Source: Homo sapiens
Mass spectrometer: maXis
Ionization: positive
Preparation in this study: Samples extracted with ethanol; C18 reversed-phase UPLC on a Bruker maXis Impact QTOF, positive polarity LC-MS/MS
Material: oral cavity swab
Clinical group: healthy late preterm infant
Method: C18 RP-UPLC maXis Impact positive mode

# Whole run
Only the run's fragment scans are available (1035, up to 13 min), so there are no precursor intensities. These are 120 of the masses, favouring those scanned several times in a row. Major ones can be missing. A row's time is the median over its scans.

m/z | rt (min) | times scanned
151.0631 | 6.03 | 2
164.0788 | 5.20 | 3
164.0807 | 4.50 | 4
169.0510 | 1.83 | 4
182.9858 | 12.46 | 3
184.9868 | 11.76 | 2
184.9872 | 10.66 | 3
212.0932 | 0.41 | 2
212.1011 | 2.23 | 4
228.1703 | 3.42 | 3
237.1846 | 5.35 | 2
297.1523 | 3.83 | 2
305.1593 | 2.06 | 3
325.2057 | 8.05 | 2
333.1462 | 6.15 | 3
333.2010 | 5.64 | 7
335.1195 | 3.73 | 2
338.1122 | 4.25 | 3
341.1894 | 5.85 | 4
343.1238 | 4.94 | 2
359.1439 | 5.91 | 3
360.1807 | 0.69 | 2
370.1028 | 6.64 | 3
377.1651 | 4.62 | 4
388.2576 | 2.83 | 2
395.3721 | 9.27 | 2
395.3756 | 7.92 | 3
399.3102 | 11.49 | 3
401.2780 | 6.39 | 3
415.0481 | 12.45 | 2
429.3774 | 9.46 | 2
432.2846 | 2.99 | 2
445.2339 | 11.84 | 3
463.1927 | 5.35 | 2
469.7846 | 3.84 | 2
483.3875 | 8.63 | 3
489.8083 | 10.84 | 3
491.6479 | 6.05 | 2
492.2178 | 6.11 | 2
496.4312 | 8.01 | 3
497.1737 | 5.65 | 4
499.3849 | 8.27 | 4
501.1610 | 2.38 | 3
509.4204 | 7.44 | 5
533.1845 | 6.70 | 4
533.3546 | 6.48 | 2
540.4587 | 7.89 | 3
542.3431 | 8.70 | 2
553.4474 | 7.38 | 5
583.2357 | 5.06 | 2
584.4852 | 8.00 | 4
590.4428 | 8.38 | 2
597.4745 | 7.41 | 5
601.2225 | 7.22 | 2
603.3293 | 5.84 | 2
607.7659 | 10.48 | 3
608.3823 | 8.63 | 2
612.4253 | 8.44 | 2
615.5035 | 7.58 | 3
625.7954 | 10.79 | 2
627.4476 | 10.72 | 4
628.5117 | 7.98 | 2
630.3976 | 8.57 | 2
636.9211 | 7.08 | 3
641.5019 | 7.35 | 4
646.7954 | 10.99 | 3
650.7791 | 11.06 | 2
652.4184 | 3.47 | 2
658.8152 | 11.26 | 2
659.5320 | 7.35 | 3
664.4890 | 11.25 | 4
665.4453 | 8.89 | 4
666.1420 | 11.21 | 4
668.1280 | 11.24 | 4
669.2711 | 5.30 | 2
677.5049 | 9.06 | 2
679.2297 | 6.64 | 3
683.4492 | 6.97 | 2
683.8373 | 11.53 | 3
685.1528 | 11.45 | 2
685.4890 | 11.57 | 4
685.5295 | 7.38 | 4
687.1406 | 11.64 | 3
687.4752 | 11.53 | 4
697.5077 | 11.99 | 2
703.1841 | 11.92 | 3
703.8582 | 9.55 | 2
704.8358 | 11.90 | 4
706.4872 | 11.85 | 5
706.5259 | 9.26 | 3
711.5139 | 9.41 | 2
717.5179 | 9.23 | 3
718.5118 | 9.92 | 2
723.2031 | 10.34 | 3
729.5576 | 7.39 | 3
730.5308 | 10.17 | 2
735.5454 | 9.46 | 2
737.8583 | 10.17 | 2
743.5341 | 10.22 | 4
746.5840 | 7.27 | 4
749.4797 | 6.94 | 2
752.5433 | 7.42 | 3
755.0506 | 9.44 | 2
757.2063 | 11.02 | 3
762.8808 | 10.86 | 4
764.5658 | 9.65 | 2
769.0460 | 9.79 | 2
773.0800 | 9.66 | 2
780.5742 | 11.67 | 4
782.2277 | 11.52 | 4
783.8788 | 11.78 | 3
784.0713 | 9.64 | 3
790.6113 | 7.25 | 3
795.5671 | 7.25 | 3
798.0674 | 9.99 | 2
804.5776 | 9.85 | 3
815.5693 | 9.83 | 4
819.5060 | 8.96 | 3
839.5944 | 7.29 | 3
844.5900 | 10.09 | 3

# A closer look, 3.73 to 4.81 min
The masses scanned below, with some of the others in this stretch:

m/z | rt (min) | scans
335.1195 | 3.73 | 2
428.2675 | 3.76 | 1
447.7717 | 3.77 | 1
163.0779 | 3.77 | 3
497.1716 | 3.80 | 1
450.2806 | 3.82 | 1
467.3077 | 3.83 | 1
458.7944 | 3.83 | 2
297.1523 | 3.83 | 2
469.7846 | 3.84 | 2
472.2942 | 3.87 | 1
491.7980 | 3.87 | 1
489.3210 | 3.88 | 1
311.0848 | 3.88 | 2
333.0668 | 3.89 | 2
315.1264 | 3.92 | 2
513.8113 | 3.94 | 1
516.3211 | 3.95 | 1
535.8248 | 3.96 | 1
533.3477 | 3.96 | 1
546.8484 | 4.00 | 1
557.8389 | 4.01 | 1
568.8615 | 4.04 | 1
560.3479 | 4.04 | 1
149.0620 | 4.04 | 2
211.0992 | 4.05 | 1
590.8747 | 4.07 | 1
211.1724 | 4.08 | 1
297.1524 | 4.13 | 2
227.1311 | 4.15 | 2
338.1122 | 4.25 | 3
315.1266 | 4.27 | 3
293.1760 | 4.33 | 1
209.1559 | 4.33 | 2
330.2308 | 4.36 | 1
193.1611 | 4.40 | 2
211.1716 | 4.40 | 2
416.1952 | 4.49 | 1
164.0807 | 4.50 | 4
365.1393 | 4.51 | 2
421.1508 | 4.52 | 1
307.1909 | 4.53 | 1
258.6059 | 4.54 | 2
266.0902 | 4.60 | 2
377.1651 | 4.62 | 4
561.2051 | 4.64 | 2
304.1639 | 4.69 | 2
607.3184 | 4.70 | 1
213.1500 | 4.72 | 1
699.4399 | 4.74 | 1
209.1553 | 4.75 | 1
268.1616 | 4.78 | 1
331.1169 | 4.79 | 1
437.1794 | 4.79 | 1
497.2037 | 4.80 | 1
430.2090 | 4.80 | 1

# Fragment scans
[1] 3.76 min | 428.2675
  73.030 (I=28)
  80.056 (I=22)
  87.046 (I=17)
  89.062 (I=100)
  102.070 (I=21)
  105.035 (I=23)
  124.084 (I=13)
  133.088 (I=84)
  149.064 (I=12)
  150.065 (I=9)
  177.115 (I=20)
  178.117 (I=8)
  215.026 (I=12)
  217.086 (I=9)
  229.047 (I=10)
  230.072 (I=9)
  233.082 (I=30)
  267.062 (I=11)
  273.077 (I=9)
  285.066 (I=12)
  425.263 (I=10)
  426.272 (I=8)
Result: Small ions: 89.062 C4H9O2+, 87.046 C4H7O2+, 73.030 C3H5O2+. Commonly read as 89.062 (polyethylene glycol unit), though other structures fit.

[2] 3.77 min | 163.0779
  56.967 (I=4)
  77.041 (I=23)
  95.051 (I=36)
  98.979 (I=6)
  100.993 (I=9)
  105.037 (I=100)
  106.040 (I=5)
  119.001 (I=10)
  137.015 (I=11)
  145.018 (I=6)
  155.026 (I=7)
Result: Ion formula C10H11O2+; adduct and structure open. Some main peaks are unassigned, so the spectrum may be mixed.

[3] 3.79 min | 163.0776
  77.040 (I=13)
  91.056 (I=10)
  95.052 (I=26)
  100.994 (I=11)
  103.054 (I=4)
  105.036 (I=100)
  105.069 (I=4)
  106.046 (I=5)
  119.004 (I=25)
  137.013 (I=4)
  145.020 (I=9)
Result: Ion formula C10H11O2+; adduct and structure open. Some main peaks are unassigned, so the spectrum may be mixed.

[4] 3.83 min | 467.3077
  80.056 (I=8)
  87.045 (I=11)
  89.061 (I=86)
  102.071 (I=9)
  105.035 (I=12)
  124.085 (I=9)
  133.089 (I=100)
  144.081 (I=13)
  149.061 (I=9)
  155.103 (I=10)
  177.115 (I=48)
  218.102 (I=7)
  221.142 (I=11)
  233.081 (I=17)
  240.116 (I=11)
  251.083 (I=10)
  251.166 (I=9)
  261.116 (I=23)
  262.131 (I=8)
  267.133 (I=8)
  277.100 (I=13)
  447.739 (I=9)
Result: Small ions: 89.061 C4H9O2+, 87.045 C4H7O2+. Commonly read as 89.061 (polyethylene glycol unit), though other structures fit.

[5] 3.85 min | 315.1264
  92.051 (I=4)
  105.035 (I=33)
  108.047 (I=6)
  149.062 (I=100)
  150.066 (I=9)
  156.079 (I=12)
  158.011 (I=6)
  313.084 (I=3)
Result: Likely Diethylene glycol dibenzoate, O=C(OCCOCCOC(=O)c1ccccc1)c1ccccc1 or a close isomer (C18H18O5, [M+H]+). Confidence 0.86.
Structure candidates for C18H18O5 [M+H]+, most likely first:
Diethylene glycol dibenzoate, O=C(OCCOCCOC(=O)c1ccccc1)c1ccccc1, p=47%
not listed, p=53%
Peak assignments:
149.062 = C9H9O2+
105.035 = C7H5O+

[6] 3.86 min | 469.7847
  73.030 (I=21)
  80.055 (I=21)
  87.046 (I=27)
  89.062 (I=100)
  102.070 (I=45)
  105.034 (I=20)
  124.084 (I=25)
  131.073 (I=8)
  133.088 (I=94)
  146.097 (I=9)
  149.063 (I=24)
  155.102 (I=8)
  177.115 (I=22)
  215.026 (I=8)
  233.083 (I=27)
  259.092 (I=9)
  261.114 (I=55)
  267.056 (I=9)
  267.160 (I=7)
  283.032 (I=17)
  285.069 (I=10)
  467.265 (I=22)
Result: Small ions: 89.062 C4H9O2+, 87.046 C4H7O2+, 73.030 C3H5O2+. Commonly read as 89.062 (polyethylene glycol unit), though other structures fit.

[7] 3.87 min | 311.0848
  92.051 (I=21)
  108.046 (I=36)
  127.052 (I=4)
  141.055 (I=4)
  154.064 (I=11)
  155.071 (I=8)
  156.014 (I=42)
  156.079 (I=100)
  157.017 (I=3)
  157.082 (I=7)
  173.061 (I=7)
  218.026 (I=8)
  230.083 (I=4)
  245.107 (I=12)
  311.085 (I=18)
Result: Tentatively Sulfadimethoxine, COc1cc(NS(=O)(=O)c2ccc(N)cc2)nc(OC)n1 or a related isomer (C12H14N4O4S, [M+H]+). This scan alone may not settle the call. Confidence 0.61.
Structure candidates for C12H14N4O4S [M+H]+, most likely first:
Sulfadimethoxine, COc1cc(NS(=O)(=O)c2ccc(N)cc2)nc(OC)n1, p=24%
Sulfadoxine, COc1ncnc(NS(=O)(=O)c2ccc(N)cc2)c1OC, p=7%
sulphamoprine, COc1cc(OC)nc(NS(=O)(=O)c2ccc(N)cc2)n1, p=3%
not listed, p=66%
Peak assignments:
311.085 = C12H15N4O4S+ (precursor)
245.107 = C12H13N4O2+ loss of H2O2S
156.079 = C11H10N+
155.071 = C8H11O3+
141.055 = C7H9O3+

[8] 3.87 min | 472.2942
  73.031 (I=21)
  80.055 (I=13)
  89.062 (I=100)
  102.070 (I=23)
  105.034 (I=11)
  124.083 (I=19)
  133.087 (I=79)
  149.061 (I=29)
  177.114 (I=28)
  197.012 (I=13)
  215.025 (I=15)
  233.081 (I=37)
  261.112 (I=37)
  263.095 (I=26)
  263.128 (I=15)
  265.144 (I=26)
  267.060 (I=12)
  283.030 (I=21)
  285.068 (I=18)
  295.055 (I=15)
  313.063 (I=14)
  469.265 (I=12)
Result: Tentative composition C24H42NO8+. Confidence 0.53.
Structure candidates for C24H38O8 [M+NH4]+, most likely first:
bis[2-(2-butoxyethoxy)ethyl] benzene-1,4-dicarboxylate, CCCCOCCOCCOC(=O)c1ccc(C(=O)OCCOCCOCCCC)cc1, p=10%
bis[2-(2-butoxyethoxy)ethyl] benzene-1,2-dicarboxylate, CCCCOCCOCCOC(=O)c1ccccc1C(=O)OCCOCCOCCCC, p=4%
not listed, p=86%
Peak assignments:
265.144 = C15H21O4+
233.081 = C13H13O4+
177.114 = C8H17O4+
149.061 = C9H9O2+
133.087 = C6H13O3+
105.034 = C7H5O+
89.062 = C4H9O2+

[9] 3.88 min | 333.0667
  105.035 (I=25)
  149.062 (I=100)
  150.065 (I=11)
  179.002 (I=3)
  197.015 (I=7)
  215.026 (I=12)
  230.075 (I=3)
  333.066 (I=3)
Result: Appears at about the same time as scan 7, and together they fit one molecule, C12H14N4O4S, as [M+H]+ there and [M+Na]+ here. Tentatively Sulfadimethoxine, COc1cc(NS(=O)(=O)c2ccc(N)cc2)nc(OC)n1 (C12H14N4O4S, [M+Na]+). This ion alone may not settle the call. Confidence 0.63.

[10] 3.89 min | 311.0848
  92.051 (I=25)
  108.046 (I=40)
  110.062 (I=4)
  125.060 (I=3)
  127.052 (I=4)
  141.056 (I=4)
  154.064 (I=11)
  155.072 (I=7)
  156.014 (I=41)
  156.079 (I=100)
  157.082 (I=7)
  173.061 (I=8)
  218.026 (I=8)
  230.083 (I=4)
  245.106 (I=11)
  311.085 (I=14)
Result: Tentatively Sulfadimethoxine, COc1cc(NS(=O)(=O)c2ccc(N)cc2)nc(OC)n1 (C12H14N4O4S, [M+H]+). This scan alone may not settle the call. Confidence 0.61.
Structure candidates for C12H14N4O4S [M+H]+, most likely first:
Sulfadimethoxine, COc1cc(NS(=O)(=O)c2ccc(N)cc2)nc(OC)n1, p=61%
sulphamoprine, COc1cc(OC)nc(NS(=O)(=O)c2ccc(N)cc2)n1, p=7%
Sulfadoxine, COc1ncnc(NS(=O)(=O)c2ccc(N)cc2)c1OC, p=4%
not listed, p=28%
Peak assignments:
245.106 = C12H13N4O2+ loss of H2O2S
155.072 = C8H11O3+
141.056 = C7H9O3+
127.052 = C5H7N2O2+

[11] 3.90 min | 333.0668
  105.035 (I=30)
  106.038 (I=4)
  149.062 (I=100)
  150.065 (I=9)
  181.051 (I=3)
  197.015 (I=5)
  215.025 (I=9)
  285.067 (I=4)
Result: Elutes with scan 7, and the two masses fit one molecule, C12H14N4O4S, as [M+H]+ there and [M+Na]+ here. Tentatively Sulfadimethoxine, COc1cc(NS(=O)(=O)c2ccc(N)cc2)nc(OC)n1 (C12H14N4O4S, [M+Na]+). Confidence 0.64. Class: Benzene and substituted derivatives. This ion alone may not settle the call.

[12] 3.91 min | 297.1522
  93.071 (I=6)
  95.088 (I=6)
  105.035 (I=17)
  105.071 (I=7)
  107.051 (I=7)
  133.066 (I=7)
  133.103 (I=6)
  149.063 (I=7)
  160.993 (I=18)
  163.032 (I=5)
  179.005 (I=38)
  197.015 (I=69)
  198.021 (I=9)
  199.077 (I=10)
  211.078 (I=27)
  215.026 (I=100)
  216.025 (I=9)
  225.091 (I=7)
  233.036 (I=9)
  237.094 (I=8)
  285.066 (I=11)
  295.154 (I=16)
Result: Ion formula C19H21O3+; adduct and structure open. This scan alone may not settle the call. Some main peaks are unassigned, so the spectrum may be mixed.

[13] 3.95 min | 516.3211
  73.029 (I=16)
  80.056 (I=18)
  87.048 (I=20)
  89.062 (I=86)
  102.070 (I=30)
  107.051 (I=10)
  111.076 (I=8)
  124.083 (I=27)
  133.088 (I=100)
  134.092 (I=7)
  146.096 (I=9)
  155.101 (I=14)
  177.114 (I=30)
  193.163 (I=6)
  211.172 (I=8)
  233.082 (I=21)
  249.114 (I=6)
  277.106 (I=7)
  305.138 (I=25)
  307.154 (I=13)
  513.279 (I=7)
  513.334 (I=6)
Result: Tentative composition C26H46NO9+. This scan alone may not settle the call. Confidence 0.69.
Peak assignments:
277.106 = C15H17O5+
249.114 = C14H17O4+
233.082 = C13H13O4+
177.114 = C8H17O4+
146.096 = C10H12N+
133.088 = C6H13O3+
107.051 = C7H7O+
89.062 = C4H9O2+
73.029 = C3H5O2+

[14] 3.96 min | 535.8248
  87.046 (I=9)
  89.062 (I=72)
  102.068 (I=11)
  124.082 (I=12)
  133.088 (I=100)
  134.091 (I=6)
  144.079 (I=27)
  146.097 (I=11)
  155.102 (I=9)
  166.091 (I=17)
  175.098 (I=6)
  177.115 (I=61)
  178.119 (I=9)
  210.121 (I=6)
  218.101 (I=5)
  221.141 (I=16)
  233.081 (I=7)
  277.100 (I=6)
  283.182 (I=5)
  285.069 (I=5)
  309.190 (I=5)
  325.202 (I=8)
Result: Small ions: 89.062 C4H9O2+, 87.046 C4H7O2+. Commonly read as 89.062 (polyethylene glycol unit), though other structures fit.

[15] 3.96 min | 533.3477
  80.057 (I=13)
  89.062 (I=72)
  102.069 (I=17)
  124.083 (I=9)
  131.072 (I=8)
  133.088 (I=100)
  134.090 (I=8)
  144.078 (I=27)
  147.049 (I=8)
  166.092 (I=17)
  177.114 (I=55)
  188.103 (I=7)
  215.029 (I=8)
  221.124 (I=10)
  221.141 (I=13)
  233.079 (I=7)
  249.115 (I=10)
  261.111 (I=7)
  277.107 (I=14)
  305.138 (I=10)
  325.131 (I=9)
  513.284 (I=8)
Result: Small ions: 89.062 C4H9O2+. Commonly read as 89.062 (polyethylene glycol unit), though other structures fit.

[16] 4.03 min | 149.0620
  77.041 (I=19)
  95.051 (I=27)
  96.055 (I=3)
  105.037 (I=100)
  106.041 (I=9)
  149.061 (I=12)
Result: Small ions: 95.051 C6H7O+. Candidate ion formulas, none certain: C6H13O2S+, score 0.22.

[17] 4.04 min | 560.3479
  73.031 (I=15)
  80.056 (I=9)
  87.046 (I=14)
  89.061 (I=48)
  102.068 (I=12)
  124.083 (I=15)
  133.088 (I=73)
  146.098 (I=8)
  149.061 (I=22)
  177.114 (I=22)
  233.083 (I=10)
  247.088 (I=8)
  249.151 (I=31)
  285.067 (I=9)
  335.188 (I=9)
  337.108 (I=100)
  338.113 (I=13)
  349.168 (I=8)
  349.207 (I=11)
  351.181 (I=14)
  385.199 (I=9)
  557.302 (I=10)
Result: Small ions: 89.061 C4H9O2+, 87.046 C4H7O2+. Commonly read as 89.061 (polyethylene glycol unit), though other structures fit.

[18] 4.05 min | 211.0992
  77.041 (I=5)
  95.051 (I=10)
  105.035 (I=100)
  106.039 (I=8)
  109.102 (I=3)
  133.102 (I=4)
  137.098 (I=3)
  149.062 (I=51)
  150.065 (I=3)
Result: Likely formula C11H14O4 ([M+H]+, ion C11H15O4+). Confidence 0.86.
Structure candidates for C11H14O4 [M+H]+, most likely first:
2-(2-Hydroxyethoxy)ethyl benzoate, O=C(OCCOCCO)c1ccccc1, p=17%
2-(methoxymethoxy)ethyl benzoate, COCOCCOC(=O)c1ccccc1, p=5%
not listed, p=78%
Peak assignments:
105.035 = C7H5O+

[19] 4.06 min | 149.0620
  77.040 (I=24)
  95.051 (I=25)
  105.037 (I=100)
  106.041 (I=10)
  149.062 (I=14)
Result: Candidate ion formulas, none certain: C6H13O2S+, score 0.54. If C6H13O2S+: fragments: 105.037 C4H9OS+, 95.051 C6H7O+.

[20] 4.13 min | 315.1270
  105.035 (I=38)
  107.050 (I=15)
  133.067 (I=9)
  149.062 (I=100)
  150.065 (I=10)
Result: Tentative composition C18H19O5+. Some main peaks are unassigned, so the spectrum may be mixed.

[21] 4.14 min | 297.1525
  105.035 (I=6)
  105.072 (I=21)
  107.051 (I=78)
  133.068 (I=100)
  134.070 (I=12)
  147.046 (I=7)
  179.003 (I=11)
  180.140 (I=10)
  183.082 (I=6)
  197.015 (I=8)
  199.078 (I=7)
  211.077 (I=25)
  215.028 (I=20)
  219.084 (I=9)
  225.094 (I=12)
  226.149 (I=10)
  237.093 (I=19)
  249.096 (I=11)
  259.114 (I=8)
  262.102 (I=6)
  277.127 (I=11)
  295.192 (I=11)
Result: Ion formula C19H21O3+; adduct and structure open. This scan alone may not settle the call. Some main peaks are unassigned, so the spectrum may be mixed.

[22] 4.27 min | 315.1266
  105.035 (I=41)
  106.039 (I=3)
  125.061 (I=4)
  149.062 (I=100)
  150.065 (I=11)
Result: Likely Diethylene glycol dibenzoate, O=C(OCCOCCOC(=O)c1ccccc1)c1ccccc1 or a close isomer (C18H18O5, [M+H]+). Confidence 0.89.
Structure candidates for C18H18O5 [M+H]+, most likely first:
Diethylene glycol dibenzoate, O=C(OCCOCCOC(=O)c1ccccc1)c1ccccc1, p=48%
not listed, p=52%
Peak assignments:
149.062 = C9H9O2+
105.035 = C7H5O+

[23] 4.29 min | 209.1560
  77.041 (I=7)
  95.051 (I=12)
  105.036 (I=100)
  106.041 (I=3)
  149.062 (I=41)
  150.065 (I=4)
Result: Tentative composition C13H21O2+. This scan alone may not settle the call. Some main peaks are unassigned, so the spectrum may be mixed.

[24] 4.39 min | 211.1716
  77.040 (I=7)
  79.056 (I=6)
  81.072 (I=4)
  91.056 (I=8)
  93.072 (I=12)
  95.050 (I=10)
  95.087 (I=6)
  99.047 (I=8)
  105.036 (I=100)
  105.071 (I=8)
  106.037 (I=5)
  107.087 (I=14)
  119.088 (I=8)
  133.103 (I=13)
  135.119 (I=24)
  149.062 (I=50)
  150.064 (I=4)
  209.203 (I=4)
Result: Ion formula C13H23O2+; adduct and structure open. This scan alone may not settle the call. Some main peaks are unassigned, so the spectrum may be mixed.

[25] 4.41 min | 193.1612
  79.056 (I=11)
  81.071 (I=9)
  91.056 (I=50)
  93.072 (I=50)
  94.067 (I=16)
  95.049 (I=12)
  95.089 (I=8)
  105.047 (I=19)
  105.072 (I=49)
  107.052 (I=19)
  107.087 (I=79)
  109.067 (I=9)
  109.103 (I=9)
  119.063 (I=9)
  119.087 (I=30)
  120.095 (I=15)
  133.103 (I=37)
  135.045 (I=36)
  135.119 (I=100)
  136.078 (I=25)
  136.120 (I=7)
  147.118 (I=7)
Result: Ion formula C13H21O+; adduct and structure open. This scan alone may not settle the call. Confidence 0.96.
Peak assignments:
147.118 = C11H15+ loss of C2H6O
135.119 = C10H15+ loss of C3H6O
133.103 = C10H13+ loss of C3H8O
119.087 = C9H11+ loss of C4H10O
109.103 = C8H13+ loss of C5H8O
109.067 = C7H9O+ loss of C6H12
107.087 = C8H11+ loss of C5H10O
105.072 = C8H9+ loss of C5H12O
95.049 = C6H7O+ loss of C7H14
93.072 = C7H9+
91.056 = C7H7+
81.071 = C6H9+
79.056 = C6H7+

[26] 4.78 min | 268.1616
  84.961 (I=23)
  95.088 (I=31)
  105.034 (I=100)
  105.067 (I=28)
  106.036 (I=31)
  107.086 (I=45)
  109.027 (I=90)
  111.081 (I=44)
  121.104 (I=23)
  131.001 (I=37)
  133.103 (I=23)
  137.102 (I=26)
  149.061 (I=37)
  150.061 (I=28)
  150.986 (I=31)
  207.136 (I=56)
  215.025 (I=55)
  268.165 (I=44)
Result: Tentative composition C13H24NaO4+. What was isolated is the M+1 isotope of that ion. Confidence 0.62.

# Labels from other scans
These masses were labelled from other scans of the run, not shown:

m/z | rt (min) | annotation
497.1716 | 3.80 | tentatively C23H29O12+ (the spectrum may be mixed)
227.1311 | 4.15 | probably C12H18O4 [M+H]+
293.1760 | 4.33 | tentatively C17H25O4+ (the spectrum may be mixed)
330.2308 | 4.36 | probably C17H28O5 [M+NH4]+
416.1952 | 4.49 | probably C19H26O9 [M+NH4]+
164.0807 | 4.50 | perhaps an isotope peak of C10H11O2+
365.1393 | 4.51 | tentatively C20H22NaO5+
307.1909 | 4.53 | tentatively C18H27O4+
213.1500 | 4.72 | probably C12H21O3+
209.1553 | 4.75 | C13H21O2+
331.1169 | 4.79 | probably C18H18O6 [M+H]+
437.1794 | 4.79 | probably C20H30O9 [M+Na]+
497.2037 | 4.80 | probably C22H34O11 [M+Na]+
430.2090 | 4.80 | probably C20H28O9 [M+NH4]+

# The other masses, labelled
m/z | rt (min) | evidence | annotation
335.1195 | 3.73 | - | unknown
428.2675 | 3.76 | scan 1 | unknown
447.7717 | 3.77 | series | probably an ethoxylated polymer, one of a series 44.026 Da apart in neutral mass
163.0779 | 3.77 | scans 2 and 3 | probably C10H11O2+ (the spectrum may be mixed)
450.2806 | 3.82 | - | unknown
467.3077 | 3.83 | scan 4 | unknown
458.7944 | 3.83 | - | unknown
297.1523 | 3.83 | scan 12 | probably C19H21O3+ (the spectrum may be mixed)
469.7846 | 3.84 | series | probably an ethoxylated polymer, one of a series 44.026 Da apart in neutral mass
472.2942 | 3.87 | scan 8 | tentatively C24H42NO8+
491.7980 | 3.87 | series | probably an ethoxylated polymer, one of a series 44.026 Da apart in neutral mass
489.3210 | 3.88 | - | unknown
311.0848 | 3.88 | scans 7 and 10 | tentatively Sulfadimethoxine or an isomer, C12H14N4O4S [M+H]+, often an added standard
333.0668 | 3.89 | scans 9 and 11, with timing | probably [M+Na]+ of the molecule that gives 311.0848 (tentatively Sulfadimethoxine or an isomer), often an added standard
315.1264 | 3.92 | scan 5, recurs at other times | likely Diethylene glycol dibenzoate or an isomer, C18H18O5 [M+H]+, usually a lab contaminant (perhaps background, or a peak's tail)
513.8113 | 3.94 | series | probably an ethoxylated polymer, one of a series 44.026 Da apart in neutral mass
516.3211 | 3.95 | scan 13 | tentatively C26H46NO9+
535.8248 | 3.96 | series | probably an ethoxylated polymer, one of a series 44.026 Da apart in neutral mass
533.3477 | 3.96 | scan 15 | unknown
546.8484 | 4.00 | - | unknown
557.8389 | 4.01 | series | probably an ethoxylated polymer, one of a series 44.026 Da apart in neutral mass
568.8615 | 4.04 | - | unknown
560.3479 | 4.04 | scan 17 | unknown
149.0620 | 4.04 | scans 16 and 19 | unknown
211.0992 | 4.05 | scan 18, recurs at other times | probably C11H14O4 [M+H]+ (perhaps background, or a peak's tail)
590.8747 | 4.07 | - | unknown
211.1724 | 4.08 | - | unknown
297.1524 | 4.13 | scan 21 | probably C19H21O3+ (the spectrum may be mixed)
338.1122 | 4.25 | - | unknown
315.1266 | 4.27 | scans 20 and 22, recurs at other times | likely Diethylene glycol dibenzoate or an isomer, C18H18O5 [M+H]+, usually a lab contaminant (perhaps background, or a peak's tail)
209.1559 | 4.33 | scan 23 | tentatively C13H21O2+ (the spectrum may be mixed)
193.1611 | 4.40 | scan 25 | probably C13H21O+
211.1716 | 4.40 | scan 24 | probably C13H23O2+ (the spectrum may be mixed)
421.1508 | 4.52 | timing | probably [M+Na]+ of the molecule that gives 416.1952 (C19H26O9)
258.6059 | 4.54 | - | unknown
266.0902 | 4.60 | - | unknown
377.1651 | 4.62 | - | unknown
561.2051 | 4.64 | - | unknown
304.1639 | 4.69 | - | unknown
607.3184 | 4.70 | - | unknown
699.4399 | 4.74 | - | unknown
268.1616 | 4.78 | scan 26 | perhaps an isotope peak of C13H24NaO4+

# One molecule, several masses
- At 3.88 min, 2 masses probably come from one molecule, tentatively Sulfadimethoxine or an isomer (C12H14N4O4S), often an added standard: 311.0848 [M+H]+ and 333.0668 [M+Na]+.
- At 4.49 min, 2 masses probably come from one molecule, C19H26O9: 416.1952 [M+NH4]+ and 421.1508 [M+Na]+.